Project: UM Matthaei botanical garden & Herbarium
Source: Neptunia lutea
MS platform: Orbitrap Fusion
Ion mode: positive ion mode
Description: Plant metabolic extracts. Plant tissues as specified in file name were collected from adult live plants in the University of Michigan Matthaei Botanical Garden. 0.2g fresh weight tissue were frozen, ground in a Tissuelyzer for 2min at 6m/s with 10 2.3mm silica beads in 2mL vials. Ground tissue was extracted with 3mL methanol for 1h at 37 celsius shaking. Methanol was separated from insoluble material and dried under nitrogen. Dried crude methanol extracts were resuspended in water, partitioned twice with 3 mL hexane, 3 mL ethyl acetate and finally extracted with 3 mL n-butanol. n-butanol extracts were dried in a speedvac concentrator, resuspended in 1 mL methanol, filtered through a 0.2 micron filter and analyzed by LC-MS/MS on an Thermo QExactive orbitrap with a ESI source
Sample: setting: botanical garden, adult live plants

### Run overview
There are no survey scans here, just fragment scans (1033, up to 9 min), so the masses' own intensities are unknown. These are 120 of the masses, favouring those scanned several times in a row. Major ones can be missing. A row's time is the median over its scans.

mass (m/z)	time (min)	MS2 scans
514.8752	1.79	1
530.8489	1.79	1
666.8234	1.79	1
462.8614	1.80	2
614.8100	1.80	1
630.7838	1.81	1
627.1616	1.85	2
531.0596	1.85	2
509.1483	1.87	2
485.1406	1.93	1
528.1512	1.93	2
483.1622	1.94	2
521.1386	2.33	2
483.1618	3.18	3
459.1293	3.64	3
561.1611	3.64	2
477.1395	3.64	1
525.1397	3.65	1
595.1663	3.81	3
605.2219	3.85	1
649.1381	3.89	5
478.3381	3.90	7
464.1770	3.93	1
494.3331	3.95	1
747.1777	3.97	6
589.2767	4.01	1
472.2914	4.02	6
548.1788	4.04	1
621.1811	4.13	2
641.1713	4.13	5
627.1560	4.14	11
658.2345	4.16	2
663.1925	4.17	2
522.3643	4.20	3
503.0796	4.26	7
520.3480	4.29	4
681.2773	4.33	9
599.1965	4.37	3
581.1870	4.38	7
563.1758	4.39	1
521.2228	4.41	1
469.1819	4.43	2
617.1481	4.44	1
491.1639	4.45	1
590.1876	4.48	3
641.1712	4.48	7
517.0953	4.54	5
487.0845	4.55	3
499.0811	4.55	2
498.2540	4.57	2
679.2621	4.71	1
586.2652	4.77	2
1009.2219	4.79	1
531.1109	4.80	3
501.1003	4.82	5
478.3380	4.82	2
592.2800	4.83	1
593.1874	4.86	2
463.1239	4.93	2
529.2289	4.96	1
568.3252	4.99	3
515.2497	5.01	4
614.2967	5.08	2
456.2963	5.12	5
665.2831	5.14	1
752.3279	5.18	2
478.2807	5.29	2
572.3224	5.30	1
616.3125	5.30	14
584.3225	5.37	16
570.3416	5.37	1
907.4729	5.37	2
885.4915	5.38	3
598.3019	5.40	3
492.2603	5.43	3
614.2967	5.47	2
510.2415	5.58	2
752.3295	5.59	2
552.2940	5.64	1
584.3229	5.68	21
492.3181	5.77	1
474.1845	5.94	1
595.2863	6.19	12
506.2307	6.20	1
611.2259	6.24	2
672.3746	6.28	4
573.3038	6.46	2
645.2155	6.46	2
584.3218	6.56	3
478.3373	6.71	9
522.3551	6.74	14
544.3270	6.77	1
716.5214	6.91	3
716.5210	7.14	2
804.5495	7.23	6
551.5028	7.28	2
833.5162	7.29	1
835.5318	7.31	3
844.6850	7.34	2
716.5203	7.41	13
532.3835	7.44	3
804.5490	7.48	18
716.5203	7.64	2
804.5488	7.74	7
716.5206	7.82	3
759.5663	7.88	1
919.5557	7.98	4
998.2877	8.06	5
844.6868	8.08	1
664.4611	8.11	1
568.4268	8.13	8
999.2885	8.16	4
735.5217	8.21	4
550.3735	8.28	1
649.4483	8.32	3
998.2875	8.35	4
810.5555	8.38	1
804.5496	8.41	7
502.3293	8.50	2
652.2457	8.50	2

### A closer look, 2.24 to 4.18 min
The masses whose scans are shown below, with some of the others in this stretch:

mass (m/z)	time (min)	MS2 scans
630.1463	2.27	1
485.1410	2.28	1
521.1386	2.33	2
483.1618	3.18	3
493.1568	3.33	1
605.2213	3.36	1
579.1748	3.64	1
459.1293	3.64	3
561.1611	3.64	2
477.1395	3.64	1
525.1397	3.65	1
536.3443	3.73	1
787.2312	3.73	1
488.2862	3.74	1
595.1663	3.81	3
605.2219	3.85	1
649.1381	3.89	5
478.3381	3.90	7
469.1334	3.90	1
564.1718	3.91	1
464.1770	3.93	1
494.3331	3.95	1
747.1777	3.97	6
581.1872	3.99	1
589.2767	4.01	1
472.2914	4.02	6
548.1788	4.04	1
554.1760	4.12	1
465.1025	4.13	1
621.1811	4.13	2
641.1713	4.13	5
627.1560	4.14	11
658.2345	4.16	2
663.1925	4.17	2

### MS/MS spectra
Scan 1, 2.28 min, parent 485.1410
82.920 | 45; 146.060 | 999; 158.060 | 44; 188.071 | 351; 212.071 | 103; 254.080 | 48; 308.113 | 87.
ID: Formula candidates: C20H25N2O12+, score 0.40. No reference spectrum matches.

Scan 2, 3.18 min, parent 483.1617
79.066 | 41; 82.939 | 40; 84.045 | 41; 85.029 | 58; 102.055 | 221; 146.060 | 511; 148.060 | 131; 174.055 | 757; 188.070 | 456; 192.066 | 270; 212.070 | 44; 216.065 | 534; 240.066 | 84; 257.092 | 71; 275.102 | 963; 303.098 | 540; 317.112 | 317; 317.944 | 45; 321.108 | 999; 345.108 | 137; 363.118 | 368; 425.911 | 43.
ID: C21H27N2O11+; most likely C21H26N2O11 as [M+H]+. No structure assigned. (p = 0.99). Class: Carboxylic acids and derivatives.
Fragment ions: 363.118 C17H19N2O7+ | 345.108 C17H17N2O6+ | 321.108 C15H17N2O6+ | 317.112 C16H17N2O5+ | 303.098 C15H15N2O5+ | 275.102 C14H15N2O4+ | 257.092 C14H13N2O3+ | 240.066 C14H10NO3+ | 216.065 C12H10NO3+ | 212.070 C13H10NO2+ | 192.066 C10H10NO3+ | 188.070 C11H10NO2+ | 174.055 C10H8NO2+ | 148.060 C5H10NO4+ | 146.060 C9H8NO+ | 102.055 C4H8NO2+ | 85.029 C4H5O2+ | 84.045 C4H6NO+

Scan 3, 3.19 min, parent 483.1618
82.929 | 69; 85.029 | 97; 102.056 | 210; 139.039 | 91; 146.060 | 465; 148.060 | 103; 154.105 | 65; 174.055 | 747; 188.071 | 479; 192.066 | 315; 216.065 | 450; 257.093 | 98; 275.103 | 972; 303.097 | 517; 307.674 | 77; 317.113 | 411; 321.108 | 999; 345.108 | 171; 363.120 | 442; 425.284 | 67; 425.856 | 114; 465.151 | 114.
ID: C21H27N2O11+; most likely C21H26N2O11 as [M+H]+. No structure assigned. (p = 0.99). Class: Carboxylic acids and derivatives.
Fragment ions: 465.151 C21H25N2O10+ | 363.120 C17H19N2O7+ | 345.108 C17H17N2O6+ | 321.108 C15H17N2O6+ | 317.113 C16H17N2O5+ | 303.097 C15H15N2O5+ | 275.103 C14H15N2O4+ | 257.093 C14H13N2O3+ | 216.065 C12H10NO3+ | 192.066 C10H10NO3+ | 188.071 C11H10NO2+ | 174.055 C10H8NO2+ | 148.060 C5H10NO4+ | 146.060 C9H8NO+ | 139.039 C7H7O3+ | 102.056 C4H8NO2+ | 85.029 C4H5O2+

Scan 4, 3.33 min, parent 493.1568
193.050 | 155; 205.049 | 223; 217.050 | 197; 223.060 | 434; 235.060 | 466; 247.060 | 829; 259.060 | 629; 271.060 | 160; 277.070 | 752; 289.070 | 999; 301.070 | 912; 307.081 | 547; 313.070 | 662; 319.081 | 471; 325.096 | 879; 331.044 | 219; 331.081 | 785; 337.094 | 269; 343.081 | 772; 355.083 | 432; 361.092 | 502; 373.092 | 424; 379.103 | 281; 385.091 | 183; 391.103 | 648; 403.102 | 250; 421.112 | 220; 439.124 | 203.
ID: C20H29O14+; most likely C20H28O14 as [M+H]+. No structure assigned. (p = 0.98). Class: Organooxygen compounds.
Ranked candidates for C20H28O14 [M+H]+: CC(=O)c1c(O)c(C2OC(CO)C(O)C(O)C2O)c(O)c(C2OC(CO)C(O)C(O)C2O)c1O 49% | other 51%
Fragment ions: 439.124 C20H23O11+ | 421.112 C20H21O10+ | 403.102 C20H19O9+ | 391.103 C19H19O9+ | 379.103 C18H19O9+ | 373.092 C19H17O8+ | 361.092 C18H17O8+ | 343.081 C18H15O7+ | 331.081 C17H15O7+ | 313.070 C17H13O6+ | 271.060 C15H11O5+ | 259.060 C14H11O5+ | 247.060 C13H11O5+ | 235.060 C12H11O5+ | 223.060 C11H11O5+ | 217.050 C12H9O4+ | 205.049 C11H9O4+ | 193.050 C10H9O4+

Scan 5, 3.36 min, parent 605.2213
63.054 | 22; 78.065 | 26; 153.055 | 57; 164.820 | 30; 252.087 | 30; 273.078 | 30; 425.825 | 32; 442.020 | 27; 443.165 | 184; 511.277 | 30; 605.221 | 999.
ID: Composition C28H38NaO13+; not identified further. This scan alone may not settle the call.

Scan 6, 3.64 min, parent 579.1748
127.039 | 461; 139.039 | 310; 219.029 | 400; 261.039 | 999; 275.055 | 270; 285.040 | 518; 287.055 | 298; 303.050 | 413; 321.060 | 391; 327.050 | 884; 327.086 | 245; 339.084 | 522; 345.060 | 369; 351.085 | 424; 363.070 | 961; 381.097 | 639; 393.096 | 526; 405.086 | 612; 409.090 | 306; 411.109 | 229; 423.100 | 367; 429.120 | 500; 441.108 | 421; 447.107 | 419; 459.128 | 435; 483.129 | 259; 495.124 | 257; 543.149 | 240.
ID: Ion formula probably C27H31O14+. (p = 0.63).
Fragment ions: 543.149 C27H27O12+ | 483.129 C25H23O10+ | 459.128 C23H23O10+ | 447.107 C25H19O8+ | 429.120 C22H21O9+ | 411.109 C22H19O8+ | 381.097 C21H17O7+ | 363.070 C17H15O9+ | 351.085 C20H15O6+ | 345.060 C17H13O8+ | 327.086 C18H15O6+ | 327.050 C17H11O7+ | 321.060 C15H13O8+ | 303.050 C15H11O7+ | 287.055 C15H11O6+ | 285.040 C15H9O6+ | 275.055 C14H11O6+ | 261.039 C13H9O6+ | 219.029 C11H7O5+ | 139.039 C7H7O3+ | 127.039 C6H7O3+

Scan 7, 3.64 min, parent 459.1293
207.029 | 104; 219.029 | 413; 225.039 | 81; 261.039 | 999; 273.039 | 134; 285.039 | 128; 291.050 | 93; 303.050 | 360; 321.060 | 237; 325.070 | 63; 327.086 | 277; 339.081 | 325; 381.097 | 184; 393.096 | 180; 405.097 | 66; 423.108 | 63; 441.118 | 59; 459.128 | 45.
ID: Composition C23H23O10+; not identified further. (p = 0.99).
Fragment ions: 459.128 C23H23O10+ (precursor) | 441.118 C23H21O9+ | 423.108 C23H19O8+ | 405.097 C23H17O7+ | 393.096 C22H17O7+ | 381.097 C21H17O7+ | 327.086 C18H15O6+ | 325.070 C18H13O6+ | 321.060 C15H13O8+ | 303.050 C15H11O7+ | 291.050 C14H11O7+ | 285.039 C15H9O6+ | 273.039 C14H9O6+ | 261.039 C13H9O6+ | 225.039 C10H9O6+ | 219.029 C11H7O5+ | 207.029 C10H7O5+

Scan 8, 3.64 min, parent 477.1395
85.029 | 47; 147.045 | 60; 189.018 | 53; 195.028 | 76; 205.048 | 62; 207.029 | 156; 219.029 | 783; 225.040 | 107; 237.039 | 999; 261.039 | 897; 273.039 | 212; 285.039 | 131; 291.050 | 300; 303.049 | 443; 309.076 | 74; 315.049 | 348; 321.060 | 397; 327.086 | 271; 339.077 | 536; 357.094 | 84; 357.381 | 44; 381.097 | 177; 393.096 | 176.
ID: C23H25O11+; most likely C23H24O11 as [M+H]+. No structure assigned. (p = 0.98).
Fragment ions: 393.096 C22H17O7+ | 381.097 C21H17O7+ | 327.086 C18H15O6+ | 321.060 C15H13O8+ | 315.049 C16H11O7+ | 309.076 C18H13O5+ | 303.049 C15H11O7+ | 291.050 C14H11O7+ | 285.039 C15H9O6+ | 273.039 C14H9O6+ | 261.039 C13H9O6+ | 237.039 C11H9O6+ | 225.040 C10H9O6+ | 219.029 C11H7O5+ | 207.029 C10H7O5+ | 195.028 C9H7O5+ | 147.045 C9H7O2+ | 85.029 C4H5O2+

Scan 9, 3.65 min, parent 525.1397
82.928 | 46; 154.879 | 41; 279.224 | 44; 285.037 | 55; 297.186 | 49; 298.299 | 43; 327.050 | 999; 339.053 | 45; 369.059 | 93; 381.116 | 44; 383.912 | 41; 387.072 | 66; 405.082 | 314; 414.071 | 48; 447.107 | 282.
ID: Tentatively O=c1c2cc(O)c(O)cc2oc2cc(O)c(C3OC(CO)C(O)C(O)C3OC=Cc3ccccc3)c(O)c12 (C27H24O11, [M+H]+). (p = 0.66). Class: Benzopyrans.
Ranked candidates for C27H24O11 [M+H]+: O=c1c2cc(O)c(O)cc2oc2cc(O)c(C3OC(CO)C(O)C(O)C3OC=Cc3ccccc3)c(O)c12 66% | other 34%
Fragment ions: 447.107 C25H19O8+ | 405.082 C19H17O10+ | 387.072 C19H15O9+ | 369.059 C19H13O8+ | 327.050 C17H11O7+

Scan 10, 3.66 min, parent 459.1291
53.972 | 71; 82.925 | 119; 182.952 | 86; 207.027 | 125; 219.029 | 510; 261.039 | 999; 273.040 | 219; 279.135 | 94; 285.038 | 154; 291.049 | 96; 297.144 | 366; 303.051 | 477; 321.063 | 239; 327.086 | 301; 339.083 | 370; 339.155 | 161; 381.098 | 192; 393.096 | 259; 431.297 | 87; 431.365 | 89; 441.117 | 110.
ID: Appears at about the same time as scan 8, and the two masses fit one molecule, C23H24O11, as [M+H]+ there and [M+H-H2O]+ here. That would make the ion C23H23O10+.
Fragment ions: 441.117 C23H21O9+ | 393.096 C22H17O7+ | 381.098 C21H17O7+ | 327.086 C18H15O6+ | 303.051 C15H11O7+ | 291.049 C14H11O7+ | 285.038 C15H9O6+ | 273.040 C14H9O6+ | 261.039 C13H9O6+ | 219.029 C11H7O5+

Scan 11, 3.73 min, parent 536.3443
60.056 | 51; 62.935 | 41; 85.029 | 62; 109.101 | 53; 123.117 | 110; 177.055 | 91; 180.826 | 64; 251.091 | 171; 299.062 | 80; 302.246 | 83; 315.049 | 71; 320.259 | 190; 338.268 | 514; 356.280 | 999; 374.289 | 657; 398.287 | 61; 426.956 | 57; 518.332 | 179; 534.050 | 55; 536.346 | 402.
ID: Ion formula probably C26H50NO10+. (p = 0.61).
Fragment ions: 536.346 C26H50NO10+ (precursor) | 518.332 C26H48NO9+ | 374.289 C20H40NO5+ | 356.280 C20H38NO4+ | 338.268 C20H36NO3+ | 251.091 C13H15O5+ | 177.055 C10H9O3+ | 123.117 C9H15+ | 109.101 C8H13+ | 85.029 C4H5O2+

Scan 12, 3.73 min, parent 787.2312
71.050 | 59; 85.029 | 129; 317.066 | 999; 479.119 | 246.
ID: C34H43O21+; most likely C34H42O21 as [M+H]+. No structure assigned. (p = 0.99). Class: Flavonoids.
Ranked candidates for C34H42O21 [M+H]+: COc1cc(-c2oc3cc(OC4OC(CO)C(O)C(O)C4O)cc(O)c3c(=O)c2OC2OC(COC3OC(C)C(O)C(O)C3O)C(O)C(O)C2O)ccc1O 12% | COc1cc(-c2oc3cc(OC4OC(CO)C(O)C(O)C4O)cc(O)c3c(=O)c2OC2OC(CO)C(O)C(O)C2OC2OC(C)C(O)C(O)C2O)ccc1O 6% | COc1cc(-c2oc3cc(OC4OC(COC5OC(C)C(O)C(O)C5O)C(O)C(O)C4O)cc(O)c3c(=O)c2OC2OC(CO)C(O)C(O)C2O)ccc1O 5% | COc1ccc(-c2oc3cc(OC4OC(CO)C(O)C(O)C4O)cc(O)c3c(=O)c2OC2OC(COC3OC(C)C(O)C(O)C3O)C(O)C(O)C2O)cc1O 5% | other 72%
Fragment ions: 479.119 C22H23O12+ | 317.066 C16H13O7+ | 85.029 C4H5O2+ | 71.050 C4H7O+

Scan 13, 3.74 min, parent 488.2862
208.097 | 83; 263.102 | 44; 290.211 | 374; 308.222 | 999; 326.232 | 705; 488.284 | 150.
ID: Ion formula probably C24H42NO9+. (p = 0.63).
Ranked candidates for C24H41NO9 [M+H]+: O=C1CCCC=C1CCCCCCCC1NC(CO)C(O)C1OC1OC(CO)C(O)C(O)C1O 13% | other 87%
Fragment ions: 488.284 C24H42NO9+ (precursor) | 326.232 C18H32NO4+ | 308.222 C18H30NO3+ | 290.211 C18H28NO2+ | 208.097 C11H14NO3+

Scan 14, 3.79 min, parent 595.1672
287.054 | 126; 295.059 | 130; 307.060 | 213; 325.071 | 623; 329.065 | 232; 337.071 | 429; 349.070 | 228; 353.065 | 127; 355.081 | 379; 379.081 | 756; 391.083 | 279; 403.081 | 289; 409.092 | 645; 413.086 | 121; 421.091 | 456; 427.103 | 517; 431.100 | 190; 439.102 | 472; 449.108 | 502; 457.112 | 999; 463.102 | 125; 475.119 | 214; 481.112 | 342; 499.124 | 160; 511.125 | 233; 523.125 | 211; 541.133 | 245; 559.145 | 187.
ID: [M+H]+ of Vicenin 2 (C27H30O15); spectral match. O=c1cc(-c2ccc(O)cc2)oc2c(C3OC(CO)C(O)C(O)C3O)c(O)c(C3OC(CO)C(O)C(O)C3O)c(O)c12. Compound class: Phenylpropanoids and polyketides > Flavonoids.
Fragment ions: 559.145 C27H27O13+ | 541.133 C27H25O12+ | 523.125 C27H23O11+ | 511.125 C26H23O11+ | 499.124 C25H23O11+ | 481.112 C25H21O10+ | 463.102 C25H19O9+ | 457.112 C23H21O10+ | 427.103 C22H19O9+ | 355.081 C19H15O7+ | 337.071 C19H13O6+ | 325.071 C18H13O6+ | 307.060 C18H11O5+ | 295.059 C17H11O5+ | 287.054 C15H11O6+

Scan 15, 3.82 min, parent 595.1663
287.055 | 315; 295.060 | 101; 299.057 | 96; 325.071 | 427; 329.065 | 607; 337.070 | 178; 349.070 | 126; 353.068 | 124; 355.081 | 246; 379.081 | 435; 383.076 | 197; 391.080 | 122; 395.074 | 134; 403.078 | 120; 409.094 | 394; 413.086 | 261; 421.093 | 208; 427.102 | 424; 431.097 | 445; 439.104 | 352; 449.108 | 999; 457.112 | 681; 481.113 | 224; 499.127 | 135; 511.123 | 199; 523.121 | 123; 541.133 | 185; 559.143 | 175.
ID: Composition C27H31O15+; not identified further. (p = 1.00).
Fragment ions: 559.143 C27H27O13+ | 541.133 C27H25O12+ | 523.121 C27H23O11+ | 511.123 C26H23O11+ | 481.113 C25H21O10+ | 457.112 C23H21O10+ | 449.108 C21H21O11+ | 431.097 C21H19O10+ | 427.102 C22H19O9+ | 413.086 C21H17O9+ | 383.076 C20H15O8+ | 355.081 C19H15O7+ | 353.068 C19H13O7+ | 337.070 C19H13O6+ | 329.065 C17H13O7+ | 325.071 C18H13O6+ | 299.057 C16H11O6+ | 295.060 C17H11O5+ | 287.055 C15H11O6+

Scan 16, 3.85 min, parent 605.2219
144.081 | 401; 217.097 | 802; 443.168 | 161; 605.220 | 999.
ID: Ion formula probably C28H38NaO13+. This scan alone may not settle the call.

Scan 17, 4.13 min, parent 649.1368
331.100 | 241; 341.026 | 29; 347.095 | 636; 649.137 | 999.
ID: C27H30NaO17+; most likely C27H30O17 as [M+Na]+. No structure assigned. (p = 0.99). Class: Flavonoids.
Fragment ions: 649.137 C27H30NaO17+ (precursor) | 347.095 C12H20NaO10+ | 341.026 C15H10NaO8+ | 331.100 C12H20NaO9+

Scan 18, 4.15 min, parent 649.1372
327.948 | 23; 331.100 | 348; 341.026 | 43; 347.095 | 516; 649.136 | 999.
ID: C27H30NaO17+; most likely C27H30O17 as [M+Na]+. No structure assigned. (p = 1.00). Class: Flavonoids.
Fragment ions: 649.136 C27H30NaO17+ (precursor) | 347.095 C12H20NaO10+ | 341.026 C15H10NaO8+ | 331.100 C12H20NaO9+

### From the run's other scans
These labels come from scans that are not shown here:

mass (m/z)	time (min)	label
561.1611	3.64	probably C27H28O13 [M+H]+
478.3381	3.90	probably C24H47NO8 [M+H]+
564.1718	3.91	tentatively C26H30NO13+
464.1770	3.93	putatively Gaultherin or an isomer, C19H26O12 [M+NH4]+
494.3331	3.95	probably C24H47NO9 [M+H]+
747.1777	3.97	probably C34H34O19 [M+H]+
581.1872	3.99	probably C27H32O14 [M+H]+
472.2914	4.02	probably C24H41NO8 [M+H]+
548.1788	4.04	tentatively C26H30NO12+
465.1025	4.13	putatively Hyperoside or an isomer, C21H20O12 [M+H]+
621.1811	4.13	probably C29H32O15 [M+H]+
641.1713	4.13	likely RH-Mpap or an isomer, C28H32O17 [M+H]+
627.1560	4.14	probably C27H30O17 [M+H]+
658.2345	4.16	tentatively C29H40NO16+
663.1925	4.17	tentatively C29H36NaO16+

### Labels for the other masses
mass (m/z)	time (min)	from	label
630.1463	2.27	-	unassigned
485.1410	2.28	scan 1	unassigned
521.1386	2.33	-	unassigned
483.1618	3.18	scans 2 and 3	probably C21H26N2O11 [M+H]+
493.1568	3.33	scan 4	probably C20H28O14 [M+H]+
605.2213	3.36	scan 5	probably C28H38NaO13+
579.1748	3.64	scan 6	tentatively C27H31O14+
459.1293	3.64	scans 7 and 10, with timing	probably [M+H-H2O]+ of the molecule that gives 477.1395 (C23H24O11)
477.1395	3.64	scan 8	probably C23H24O11 [M+H]+
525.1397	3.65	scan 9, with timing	tentatively O=c1c2cc(O)c(O)cc2oc2cc(O)c(C3OC(CO)C(O)C(O)C3OC=Cc3ccccc3)c(O)c12, C27H24O11 [M+H]+, though it may just be [M+H-2H2O]+ of the molecule that gives 561.1611 (C27H28O13)
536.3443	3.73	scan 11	tentatively C26H50NO10+
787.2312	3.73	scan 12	probably C34H42O21 [M+H]+
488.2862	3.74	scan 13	tentatively C24H42NO9+
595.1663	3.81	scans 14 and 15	putatively Vicenin 2, C27H30O15 [M+H]+
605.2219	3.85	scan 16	tentatively C28H38NaO13+
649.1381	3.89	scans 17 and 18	probably C27H30O17 [M+Na]+
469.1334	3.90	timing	probably [M+Na]+ of the molecule that gives 464.1770 (putatively Gaultherin or an isomer)
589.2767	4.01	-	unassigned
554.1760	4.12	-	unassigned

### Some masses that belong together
- At 3.64 min, 2 masses probably come from one molecule, C23H24O11: 477.1395 [M+H]+ and 459.1293 [M+H-H2O]+.
- At 3.93 min, 2 masses probably come from one molecule, putatively Gaultherin or an isomer (C19H26O12): 464.1770 [M+NH4]+ and 469.1334 [M+Na]+.